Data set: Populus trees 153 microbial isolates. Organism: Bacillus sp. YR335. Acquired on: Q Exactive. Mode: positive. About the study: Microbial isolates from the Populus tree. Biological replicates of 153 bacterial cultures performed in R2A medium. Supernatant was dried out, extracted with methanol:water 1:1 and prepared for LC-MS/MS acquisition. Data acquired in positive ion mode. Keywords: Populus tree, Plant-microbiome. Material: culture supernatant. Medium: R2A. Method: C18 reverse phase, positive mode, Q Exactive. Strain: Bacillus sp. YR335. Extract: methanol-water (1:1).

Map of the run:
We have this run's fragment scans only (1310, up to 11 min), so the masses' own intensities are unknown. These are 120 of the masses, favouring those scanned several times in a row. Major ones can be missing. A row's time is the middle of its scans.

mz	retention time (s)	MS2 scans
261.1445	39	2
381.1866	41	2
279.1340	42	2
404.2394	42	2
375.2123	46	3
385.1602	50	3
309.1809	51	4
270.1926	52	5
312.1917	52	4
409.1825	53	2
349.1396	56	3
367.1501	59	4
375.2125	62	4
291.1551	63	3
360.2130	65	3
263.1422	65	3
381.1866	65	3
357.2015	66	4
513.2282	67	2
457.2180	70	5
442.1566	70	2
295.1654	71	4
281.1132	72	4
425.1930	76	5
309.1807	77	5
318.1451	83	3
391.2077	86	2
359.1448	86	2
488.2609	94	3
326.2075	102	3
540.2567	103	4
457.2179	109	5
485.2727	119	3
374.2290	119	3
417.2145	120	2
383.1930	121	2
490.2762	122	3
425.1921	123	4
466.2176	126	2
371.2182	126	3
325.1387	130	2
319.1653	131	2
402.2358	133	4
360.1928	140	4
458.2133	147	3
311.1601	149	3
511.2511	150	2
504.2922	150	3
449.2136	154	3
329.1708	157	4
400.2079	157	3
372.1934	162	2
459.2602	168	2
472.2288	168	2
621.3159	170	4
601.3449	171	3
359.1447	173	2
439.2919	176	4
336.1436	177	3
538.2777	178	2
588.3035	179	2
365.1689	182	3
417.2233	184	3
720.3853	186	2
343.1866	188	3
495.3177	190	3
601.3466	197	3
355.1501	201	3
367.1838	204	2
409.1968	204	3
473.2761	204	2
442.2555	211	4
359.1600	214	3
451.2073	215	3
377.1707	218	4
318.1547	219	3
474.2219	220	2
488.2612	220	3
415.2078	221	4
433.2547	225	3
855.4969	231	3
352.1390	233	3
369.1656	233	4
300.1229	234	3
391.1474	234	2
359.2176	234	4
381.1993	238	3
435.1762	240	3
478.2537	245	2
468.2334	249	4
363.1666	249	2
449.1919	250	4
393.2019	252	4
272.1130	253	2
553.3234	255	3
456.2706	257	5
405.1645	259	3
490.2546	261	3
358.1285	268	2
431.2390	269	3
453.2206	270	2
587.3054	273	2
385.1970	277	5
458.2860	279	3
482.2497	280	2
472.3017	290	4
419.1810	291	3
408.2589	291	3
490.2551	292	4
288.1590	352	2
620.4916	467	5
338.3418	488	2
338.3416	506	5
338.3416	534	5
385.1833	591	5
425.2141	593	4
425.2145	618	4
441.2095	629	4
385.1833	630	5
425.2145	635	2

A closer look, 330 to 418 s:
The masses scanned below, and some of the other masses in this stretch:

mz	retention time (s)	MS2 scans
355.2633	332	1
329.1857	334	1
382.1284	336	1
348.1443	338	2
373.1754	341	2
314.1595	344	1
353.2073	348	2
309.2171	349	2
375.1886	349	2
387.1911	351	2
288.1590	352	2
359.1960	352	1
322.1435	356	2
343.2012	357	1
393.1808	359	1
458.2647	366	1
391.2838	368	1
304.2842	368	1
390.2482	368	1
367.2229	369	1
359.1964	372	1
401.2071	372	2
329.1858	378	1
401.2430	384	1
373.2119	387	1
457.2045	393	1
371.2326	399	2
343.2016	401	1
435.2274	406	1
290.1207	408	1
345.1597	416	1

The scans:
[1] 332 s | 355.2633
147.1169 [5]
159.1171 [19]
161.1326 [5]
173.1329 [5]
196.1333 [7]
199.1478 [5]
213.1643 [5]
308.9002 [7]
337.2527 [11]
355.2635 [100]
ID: Ion C24H35O2+, likely [M+H-2H2O]+ of C24H38O4; structure open. Class: Steroids and steroid derivatives.
Annotated peaks:
147.1169 C11H15+
159.1171 C12H15+
161.1326 C12H17+
173.1329 C13H17+
199.1478 C15H19+
213.1643 C16H21+
337.2527 C24H33O+
355.2635 C24H35O2+ (precursor)

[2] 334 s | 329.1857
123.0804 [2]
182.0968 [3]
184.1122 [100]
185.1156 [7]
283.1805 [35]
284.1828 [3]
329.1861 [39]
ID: The ion is C19H25N2O3+.
Annotated peaks:
184.1122 C13H14N+
283.1805 C18H23N2O+
329.1861 C19H25N2O3+ (precursor)

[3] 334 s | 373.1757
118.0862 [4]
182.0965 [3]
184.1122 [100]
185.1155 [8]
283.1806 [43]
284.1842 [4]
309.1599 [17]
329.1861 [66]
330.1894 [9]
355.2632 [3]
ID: Ion C20H25N2O5+, likely [M+H]+ of C20H24N2O5; structure open. Class: Carboxylic acids and derivatives.
Annotated peaks:
184.1122 C13H14N+
283.1806 C18H23N2O+
309.1599 C19H21N2O2+
329.1861 C19H25N2O3+

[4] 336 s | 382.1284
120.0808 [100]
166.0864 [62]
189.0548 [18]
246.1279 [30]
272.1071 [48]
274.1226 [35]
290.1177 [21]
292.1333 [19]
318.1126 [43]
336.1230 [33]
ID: The ion is C21H20NO6+. Class: Carboxylic acids and derivatives.
Annotated peaks:
166.0864 C9H12NO2+
189.0548 C11H9O3+
246.1279 C18H16N+
272.1071 C19H14NO+
274.1226 C19H16NO+
290.1177 C19H16NO2+
292.1333 C19H18NO2+
318.1126 C20H16NO3+
336.1230 C20H18NO4+

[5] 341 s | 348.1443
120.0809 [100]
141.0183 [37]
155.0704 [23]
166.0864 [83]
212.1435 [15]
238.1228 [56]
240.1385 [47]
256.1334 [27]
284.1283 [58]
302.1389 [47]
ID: Ion C18H22NO6+, likely [M+H]+ of C18H21NO6; structure open. Class: Carboxylic acids and derivatives.
Annotated peaks:
141.0183 C6H5O4+
155.0704 C8H11O3+
166.0864 C9H12NO2+
212.1435 C15H18N+
238.1228 C16H16NO+
240.1385 C16H18NO+
256.1334 C16H18NO2+
284.1283 C17H18NO3+
302.1389 C17H20NO4+

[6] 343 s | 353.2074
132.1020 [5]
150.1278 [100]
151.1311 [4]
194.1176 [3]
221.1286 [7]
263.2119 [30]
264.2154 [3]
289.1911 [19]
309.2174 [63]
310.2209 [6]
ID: Ion C18H29N2O5+, likely [M+H]+ of C18H28N2O5; structure open. Another ion of the same compound would help confirm this.
Annotated peaks:
132.1020 C6H14NO2+
150.1278 C10H16N+
221.1286 C12H17N2O2+
263.2119 C16H27N2O+
289.1911 C17H25N2O2+
309.2174 C17H29N2O3+

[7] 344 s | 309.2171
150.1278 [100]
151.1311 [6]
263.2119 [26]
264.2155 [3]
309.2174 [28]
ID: The ion is C17H29N2O3+. Class: Carboxylic acids and derivatives.
Annotated peaks:
150.1278 C10H16N+
263.2119 C16H27N2O+
309.2174 C17H29N2O3+ (precursor)

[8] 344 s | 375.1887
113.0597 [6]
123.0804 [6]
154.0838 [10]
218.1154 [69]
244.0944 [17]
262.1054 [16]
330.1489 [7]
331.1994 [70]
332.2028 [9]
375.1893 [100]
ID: Appears at about the same time as scan 6, and together they fit one molecule, C18H28N2O5, as [M+H]+ there and [M+Na]+ here. The ion is then C18H28N2NaO5+.
Annotated peaks:
113.0597 C6H9O2+
123.0804 C8H11O+
154.0838 C6H13NNaO2+
218.1154 C11H17NNaO2+
244.0944 C12H15NNaO3+
262.1054 C12H17NNaO4+
331.1994 C17H28N2NaO3+
375.1893 C18H28N2NaO5+ (precursor)

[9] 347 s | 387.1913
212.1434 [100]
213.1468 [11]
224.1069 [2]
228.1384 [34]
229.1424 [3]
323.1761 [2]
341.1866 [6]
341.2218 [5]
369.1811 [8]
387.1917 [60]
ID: Best ion formula, uncertain: C21H27N2O5+.
Annotated peaks:
212.1434 C15H18N+
228.1384 C15H18NO+
341.1866 C20H25N2O3+
369.1811 C21H25N2O4+
387.1917 C21H27N2O5+ (precursor)

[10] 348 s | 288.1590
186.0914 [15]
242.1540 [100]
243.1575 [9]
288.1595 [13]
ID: Ion C17H22NO3+, likely [M+H]+ of C17H21NO3; structure open.
Annotated peaks:
186.0914 C12H12NO+
242.1540 C16H20NO+
288.1595 C17H22NO3+ (precursor)

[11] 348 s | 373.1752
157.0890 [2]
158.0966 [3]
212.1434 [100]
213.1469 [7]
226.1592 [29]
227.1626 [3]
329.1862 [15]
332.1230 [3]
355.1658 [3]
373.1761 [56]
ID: Mass differences fit CO2 to 329.1862. Formula candidates: C20H25N2O5+, score 0.86. If right, neutral C20H24N2O5, [M+H]+. Under C20H25N2O5+: assigned ions: 329.1862 C19H25N2O3+, 226.1592 C16H20N+, 212.1434 C15H18N+.

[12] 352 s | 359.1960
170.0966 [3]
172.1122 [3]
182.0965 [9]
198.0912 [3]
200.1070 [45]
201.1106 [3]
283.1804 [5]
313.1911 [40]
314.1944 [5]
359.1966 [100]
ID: Ion C20H27N2O4+, likely [M+H]+ of C20H26N2O4; structure open. Class: Carboxylic acids and derivatives.
Annotated peaks:
170.0966 C12H12N+
172.1122 C12H14N+
182.0965 C13H12N+
198.0912 C13H12NO+
200.1070 C13H14NO+
283.1804 C18H23N2O+
313.1911 C19H25N2O2+
359.1966 C20H27N2O4+ (precursor)

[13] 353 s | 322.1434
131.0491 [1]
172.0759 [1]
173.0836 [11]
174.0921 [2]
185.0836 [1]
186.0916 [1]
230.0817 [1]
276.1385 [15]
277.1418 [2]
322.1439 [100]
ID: Ion C20H20NO3+, likely [M+H]+ of C20H19NO3; structure open.
Annotated peaks:
131.0491 C9H7O+
172.0759 C11H10NO+
173.0836 C11H11NO+•
174.0921 C11H12NO+
186.0916 C12H12NO+
230.0817 C13H12NO3+
276.1385 C19H18NO+
322.1439 C20H20NO3+ (precursor)

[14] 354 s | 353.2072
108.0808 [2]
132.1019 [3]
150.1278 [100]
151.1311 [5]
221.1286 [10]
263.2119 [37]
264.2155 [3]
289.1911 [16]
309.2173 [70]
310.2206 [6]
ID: Ion C18H29N2O5+, likely [M+H]+ of C18H28N2O5; structure open. Another ion of the same compound would help confirm this.
Annotated peaks:
150.1278 C10H16N+
221.1286 C12H17N2O2+
263.2119 C16H27N2O+
289.1911 C17H25N2O2+
309.2173 C17H29N2O3+

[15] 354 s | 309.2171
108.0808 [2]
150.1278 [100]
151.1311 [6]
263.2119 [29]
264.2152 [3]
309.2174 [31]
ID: The ion is C17H29N2O3+. Class: Carboxylic acids and derivatives.
Annotated peaks:
150.1278 C10H16N+
263.2119 C16H27N2O+
309.2174 C17H29N2O3+ (precursor)

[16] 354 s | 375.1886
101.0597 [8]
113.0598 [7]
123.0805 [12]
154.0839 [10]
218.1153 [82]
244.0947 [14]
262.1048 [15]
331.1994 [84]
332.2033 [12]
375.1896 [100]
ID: Comes out with scan 6, and together they fit one molecule, C18H28N2O5, as [M+H]+ there and [M+Na]+ here. The ion is then C18H28N2NaO5+.
Annotated peaks:
101.0597 C5H9O2+
113.0598 C6H9O2+
123.0805 C8H11O+
154.0839 C6H13NNaO2+
218.1153 C11H17NNaO2+
244.0947 C12H15NNaO3+
262.1048 C12H17NNaO4+
331.1994 C17H28N2NaO3+
375.1896 C18H28N2NaO5+ (precursor)

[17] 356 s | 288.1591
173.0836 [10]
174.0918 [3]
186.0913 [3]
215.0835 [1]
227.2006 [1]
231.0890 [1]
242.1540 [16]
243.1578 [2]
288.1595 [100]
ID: Ion C17H22NO3+, likely [M+H]+ of C17H21NO3; structure open.
Annotated peaks:
173.0836 C11H11NO+•
174.0918 C11H12NO+
186.0913 C12H12NO+
242.1540 C16H20NO+
288.1595 C17H22NO3+ (precursor)

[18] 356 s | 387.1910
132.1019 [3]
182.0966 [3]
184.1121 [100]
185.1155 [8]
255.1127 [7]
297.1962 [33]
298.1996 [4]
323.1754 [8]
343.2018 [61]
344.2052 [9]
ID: Ion C21H27N2O5+, likely [M+H]+ of C21H26N2O5; structure open. Class: Carboxylic acids and derivatives.
Annotated peaks:
184.1121 C13H14N+
255.1127 C15H15N2O2+
297.1962 C19H25N2O+
323.1754 C20H23N2O2+
343.2018 C20H27N2O3+

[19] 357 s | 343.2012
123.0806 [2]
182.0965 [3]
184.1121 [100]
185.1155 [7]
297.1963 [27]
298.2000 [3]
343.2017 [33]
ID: The ion is C20H27N2O3+. Class: Carboxylic acids and derivatives.
Annotated peaks:
184.1121 C13H14N+
297.1963 C19H25N2O+
343.2017 C20H27N2O3+ (precursor)

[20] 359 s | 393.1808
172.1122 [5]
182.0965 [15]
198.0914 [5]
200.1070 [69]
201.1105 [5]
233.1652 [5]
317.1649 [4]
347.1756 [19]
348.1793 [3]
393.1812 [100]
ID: Ion C23H25N2O4+, likely [M+H]+ of C23H24N2O4; structure open. Class: Carboxylic acids and derivatives.
Annotated peaks:
172.1122 C12H14N+
182.0965 C13H12N+
198.0914 C13H12NO+
200.1070 C13H14NO+
317.1649 C21H21N2O+
347.1756 C22H23N2O2+
393.1812 C23H25N2O4+ (precursor)

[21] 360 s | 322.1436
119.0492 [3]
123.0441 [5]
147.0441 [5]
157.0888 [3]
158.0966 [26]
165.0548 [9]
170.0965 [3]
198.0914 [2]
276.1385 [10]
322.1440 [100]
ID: Ion C20H20NO3+, likely [M+H]+ of C20H19NO3; structure open.
Annotated peaks:
119.0492 C8H7O+
123.0441 C7H7O2+
147.0441 C9H7O2+
158.0966 C11H12N+
165.0548 C9H9O3+
170.0965 C12H12N+
198.0914 C13H12NO+
276.1385 C19H18NO+
322.1440 C20H20NO3+ (precursor)
Structure candidates for C20H19NO3 [M+H]+, most likely first:
Cc1ccc(-c2ccccc2)n1C(Cc1ccc(O)cc1)C(=O)O 34%
something else 66%

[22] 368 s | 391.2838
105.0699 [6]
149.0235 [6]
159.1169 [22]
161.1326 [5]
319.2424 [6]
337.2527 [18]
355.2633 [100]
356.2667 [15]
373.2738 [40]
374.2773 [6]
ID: [M+H-H2O]+ of C24H40O5; probably cholic acid, CC(CCC(=O)O)C1CCC2C3C(O)CC4CC(O)CCC4(C)C3CC(O)C12C or a near isomer. Class: Steroids and steroid derivatives.
Annotated peaks:
105.0699 C8H9+
149.0235 C8H5O3+
159.1169 C12H15+
161.1326 C12H17+
319.2424 C24H31+
337.2527 C24H33O+
355.2633 C24H35O2+
373.2738 C24H37O3+
Structure candidates, most likely first:
cholic acid, CC(CCC(=O)O)C1CCC2C3C(O)CC4CC(O)CCC4(C)C3CC(O)C12C as [M+H-H2O]+ 36%
CC(CCC(=O)O)C1CCC2C3CCC4CC(O)CCC4(C)C34OC4CC12C as [M+H]+ 4%
3beta-Hydroxy-11-oxo-5beta-cholan-24-oic Acid, CC(CCC(=O)O)C1CCC2C3CCC4CC(O)CCC4(C)C3C(=O)CC12C as [M+H]+ 4%
CC(CCC(=O)O)C1CCC2C3C(O)CC4CC(O)CCC4(C)C3C(O)CC12C as [M+H-H2O]+ 4%
3alpha,12alpha,15alpha-Trihydroxy-5beta-cholan-24-oic Acid, CC(CCC(=O)O)C1CC(O)C2C3CCC4CC(O)CCC4(C)C3CC(O)C12C as [M+H-H2O]+ 4%
something else 48%

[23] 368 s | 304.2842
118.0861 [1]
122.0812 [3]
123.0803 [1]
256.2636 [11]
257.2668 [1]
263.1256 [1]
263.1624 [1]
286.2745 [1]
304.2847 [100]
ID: [M+H]+ of C17H37NO3; a weak lead is N,N-bis(2-hydroxyethyl)tridecan-1-amine oxide, CCCCCCCCCCCCC[N+]([O-])(CCO)CCO or something close to it. Class: Organonitrogen compounds.
Annotated peaks:
118.0861 C5H12NO2+
122.0812 C4H12NO3+
123.0803 C8H11O+
256.2636 C16H34NO+
286.2745 C17H36NO2+
304.2847 C17H38NO3+ (precursor)

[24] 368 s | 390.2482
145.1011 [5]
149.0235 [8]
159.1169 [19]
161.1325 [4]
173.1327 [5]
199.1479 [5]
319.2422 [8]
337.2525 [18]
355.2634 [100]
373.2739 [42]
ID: Best ion formula, uncertain: C19H36NO7+. This scan alone may not settle the call. Some main peaks are unassigned, so the spectrum may be mixed.

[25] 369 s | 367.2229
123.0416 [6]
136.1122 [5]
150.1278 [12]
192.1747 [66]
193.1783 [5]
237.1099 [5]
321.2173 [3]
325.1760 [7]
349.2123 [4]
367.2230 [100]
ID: Best ion formula, uncertain: C19H31N2O5+.
Annotated peaks:
136.1122 C9H14N+
150.1278 C10H16N+
192.1747 C13H22N+
321.2173 C18H29N2O3+
325.1760 C16H25N2O5+
349.2123 C19H29N2O4+
367.2230 C19H31N2O5+ (precursor)

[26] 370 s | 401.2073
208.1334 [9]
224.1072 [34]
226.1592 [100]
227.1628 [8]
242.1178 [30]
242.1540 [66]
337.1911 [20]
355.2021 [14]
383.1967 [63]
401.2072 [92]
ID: Ion C22H29N2O5+, likely [M+H]+ of C22H28N2O5; structure open.
Annotated peaks:
208.1334 C12H18NO2+
224.1072 C15H14NO+
226.1592 C16H20N+
242.1178 C15H16NO2+
242.1540 C16H20NO+
337.1911 C21H25N2O2+
355.2021 C21H27N2O3+
383.1967 C22H27N2O4+
401.2072 C22H29N2O5+ (precursor)

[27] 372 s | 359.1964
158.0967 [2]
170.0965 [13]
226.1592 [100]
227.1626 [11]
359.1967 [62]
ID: Best ion formula, uncertain: C20H27N2O4+.
Annotated peaks:
170.0965 C12H12N+
226.1592 C16H20N+
359.1967 C20H27N2O4+ (precursor)
Structure candidates for C20H26N2O4 [M+H]+, most likely first:
CCC1C(C)C(NC(=O)O)c2cc(C3=CCOCC3)ccc2N1C(C)=O 22%
something else 78%

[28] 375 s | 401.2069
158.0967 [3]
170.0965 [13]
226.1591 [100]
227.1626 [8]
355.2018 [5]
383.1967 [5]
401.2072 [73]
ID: Best ion formula, uncertain: C22H29N2O5+. Class: Carboxylic acids and derivatives.
Annotated peaks:
170.0965 C12H12N+
226.1591 C16H20N+
355.2018 C21H27N2O3+
383.1967 C22H27N2O4+
401.2072 C22H29N2O5+ (precursor)

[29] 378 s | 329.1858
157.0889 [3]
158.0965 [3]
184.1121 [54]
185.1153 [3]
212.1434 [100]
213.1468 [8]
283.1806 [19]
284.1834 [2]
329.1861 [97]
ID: Ion C19H25N2O3+, likely [M+H]+ of C19H24N2O3; structure open.
Annotated peaks:
184.1121 C13H14N+
212.1434 C15H18N+
283.1806 C18H23N2O+
329.1861 C19H25N2O3+ (precursor)

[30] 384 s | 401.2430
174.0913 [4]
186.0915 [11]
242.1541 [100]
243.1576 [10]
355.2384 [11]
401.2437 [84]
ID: Mass differences fit CH2O2 to 355.2384. Formula candidates: C23H33N2O4+, score 0.85. If right, neutral C23H32N2O4, [M+H]+. Under C23H33N2O4+: fragments: 355.2384 C22H31N2O2+, 242.1541 C16H20NO+, 186.0915 C12H12NO+, 174.0913 C11H12NO+.

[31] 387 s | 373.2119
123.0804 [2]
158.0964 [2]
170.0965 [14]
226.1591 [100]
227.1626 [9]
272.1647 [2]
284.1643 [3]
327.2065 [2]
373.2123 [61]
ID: Best ion formula, uncertain: C21H29N2O4+.
Annotated peaks:
170.0965 C12H12N+
226.1591 C16H20N+
373.2123 C21H29N2O4+ (precursor)

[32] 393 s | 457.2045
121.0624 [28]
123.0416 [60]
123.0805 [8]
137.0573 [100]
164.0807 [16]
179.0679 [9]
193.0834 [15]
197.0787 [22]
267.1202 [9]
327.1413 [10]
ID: Ion C20H34NaO10+, likely [M+Na]+ of C20H34O10; structure open.
Annotated peaks:
121.0624 C6H10NaO+
123.0416 C5H8NaO2+
123.0805 C8H11O+
137.0573 C6H10NaO2+
179.0679 C8H12NaO3+
193.0834 C9H14NaO3+
197.0787 C8H14NaO4+
267.1202 C12H20NaO5+
327.1413 C14H24NaO7+

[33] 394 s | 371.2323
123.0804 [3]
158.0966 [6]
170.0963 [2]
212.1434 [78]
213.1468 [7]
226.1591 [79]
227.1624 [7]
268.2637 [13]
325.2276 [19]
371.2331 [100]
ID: Best ion formula, uncertain: C22H31N2O3+.
Annotated peaks:
158.0966 C11H12N+
212.1434 C15H18N+
226.1591 C16H20N+
325.2276 C21H29N2O+
371.2331 C22H31N2O3+ (precursor)

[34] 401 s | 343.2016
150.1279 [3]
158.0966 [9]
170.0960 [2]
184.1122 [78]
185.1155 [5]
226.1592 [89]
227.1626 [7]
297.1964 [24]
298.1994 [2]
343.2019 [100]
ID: Ion C20H27N2O3+, likely [M+H]+ of C20H26N2O3; structure open.
Annotated peaks:
158.0966 C11H12N+
184.1122 C13H14N+
226.1592 C16H20N+
297.1964 C19H25N2O+
343.2019 C20H27N2O3+ (precursor)

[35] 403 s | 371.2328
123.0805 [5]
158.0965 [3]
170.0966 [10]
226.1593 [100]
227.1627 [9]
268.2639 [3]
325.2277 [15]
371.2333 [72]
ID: Best ion formula, uncertain: C22H31N2O3+.
Annotated peaks:
123.0805 C8H11O+
170.0966 C12H12N+
226.1593 C16H20N+
325.2277 C21H29N2O+
371.2333 C22H31N2O3+ (precursor)

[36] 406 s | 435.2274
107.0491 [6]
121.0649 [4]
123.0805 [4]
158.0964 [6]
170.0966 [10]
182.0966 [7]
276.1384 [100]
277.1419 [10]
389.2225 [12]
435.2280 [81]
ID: Best ion formula, uncertain: C26H31N2O4+.
Annotated peaks:
107.0491 C7H7O+
121.0649 C8H9O+
158.0964 C11H12N+
170.0966 C12H12N+
182.0966 C13H12N+
276.1384 C19H18NO+
389.2225 C25H29N2O2+
435.2280 C26H31N2O4+ (precursor)

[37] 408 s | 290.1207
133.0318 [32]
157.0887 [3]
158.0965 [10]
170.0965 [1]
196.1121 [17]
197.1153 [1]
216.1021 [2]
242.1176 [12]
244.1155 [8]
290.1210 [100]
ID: Ion C16H20NO2S+, likely [M+H]+ of C16H19NO2S; structure open.
Annotated peaks:
133.0318 C5H9O2S+
157.0887 C11H11N+•
158.0965 C11H12N+
170.0965 C12H12N+
196.1121 C14H14N+
216.1021 C13H14NO2+
242.1176 C15H16NO2+
244.1155 C15H18NS+
290.1210 C16H20NO2S+ (precursor)

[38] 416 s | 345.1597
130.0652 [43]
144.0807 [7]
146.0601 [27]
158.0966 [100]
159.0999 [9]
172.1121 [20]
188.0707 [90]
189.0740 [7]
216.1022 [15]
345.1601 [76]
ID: Ion C22H21N2O2+, likely [M+H]+ of C22H20N2O2; structure open.
Annotated peaks:
130.0652 C9H8N+
144.0807 C10H10N+
146.0601 C9H8NO+
158.0966 C11H12N+
172.1121 C12H14N+
188.0707 C11H10NO2+
216.1022 C13H14NO2+
345.1601 C22H21N2O2+ (precursor)

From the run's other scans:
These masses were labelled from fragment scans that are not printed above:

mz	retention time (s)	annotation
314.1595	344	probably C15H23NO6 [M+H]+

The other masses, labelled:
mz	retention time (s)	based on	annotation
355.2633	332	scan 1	probably C24H38O4 [M+H-2H2O]+
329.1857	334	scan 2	C19H25N2O3+
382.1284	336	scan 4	C21H20NO6+
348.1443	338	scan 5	probably C18H21NO6 [M+H]+
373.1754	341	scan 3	probably C20H24N2O5 [M+H]+
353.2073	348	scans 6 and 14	probably C18H28N2O5 [M+H]+
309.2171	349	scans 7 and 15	C17H29N2O3+
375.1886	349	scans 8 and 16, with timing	probably [M+Na]+ of the molecule that gives 353.2073 (C18H28N2O5)
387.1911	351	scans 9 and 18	probably C21H26N2O5 [M+H]+
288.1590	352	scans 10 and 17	probably C17H21NO3 [M+H]+
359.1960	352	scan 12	probably C20H26N2O4 [M+H]+
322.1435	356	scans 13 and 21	probably C20H19NO3 [M+H]+
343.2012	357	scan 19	C20H27N2O3+
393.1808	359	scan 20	probably C23H24N2O4 [M+H]+
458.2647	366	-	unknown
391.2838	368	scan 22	likely cholic acid or an isomer, C24H40O5 [M+H-H2O]+
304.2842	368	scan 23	tentatively N,N-bis(2-hydroxyethyl)tridecan-1-amine oxide or an isomer, C17H37NO3 [M+H]+, usually a lab contaminant
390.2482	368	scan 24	tentatively C19H36NO7+ (the spectrum may be mixed)
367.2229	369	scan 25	tentatively C19H31N2O5+
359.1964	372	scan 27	tentatively C20H27N2O4+
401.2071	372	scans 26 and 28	probably C22H28N2O5 [M+H]+
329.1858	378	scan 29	probably C19H24N2O3 [M+H]+
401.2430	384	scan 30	unknown
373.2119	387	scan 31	tentatively C21H29N2O4+
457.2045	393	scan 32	probably C20H34O10 [M+Na]+
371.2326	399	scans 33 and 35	tentatively C22H31N2O3+
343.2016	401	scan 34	probably C20H26N2O3 [M+H]+
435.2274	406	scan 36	tentatively C26H31N2O4+
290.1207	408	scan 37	probably C16H19NO2S [M+H]+
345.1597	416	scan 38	probably C22H20N2O2 [M+H]+

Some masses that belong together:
- At 348 s, 2 masses probably come from one molecule, C18H28N2O5: 353.2073 [M+H]+ and 375.1886 [M+Na]+.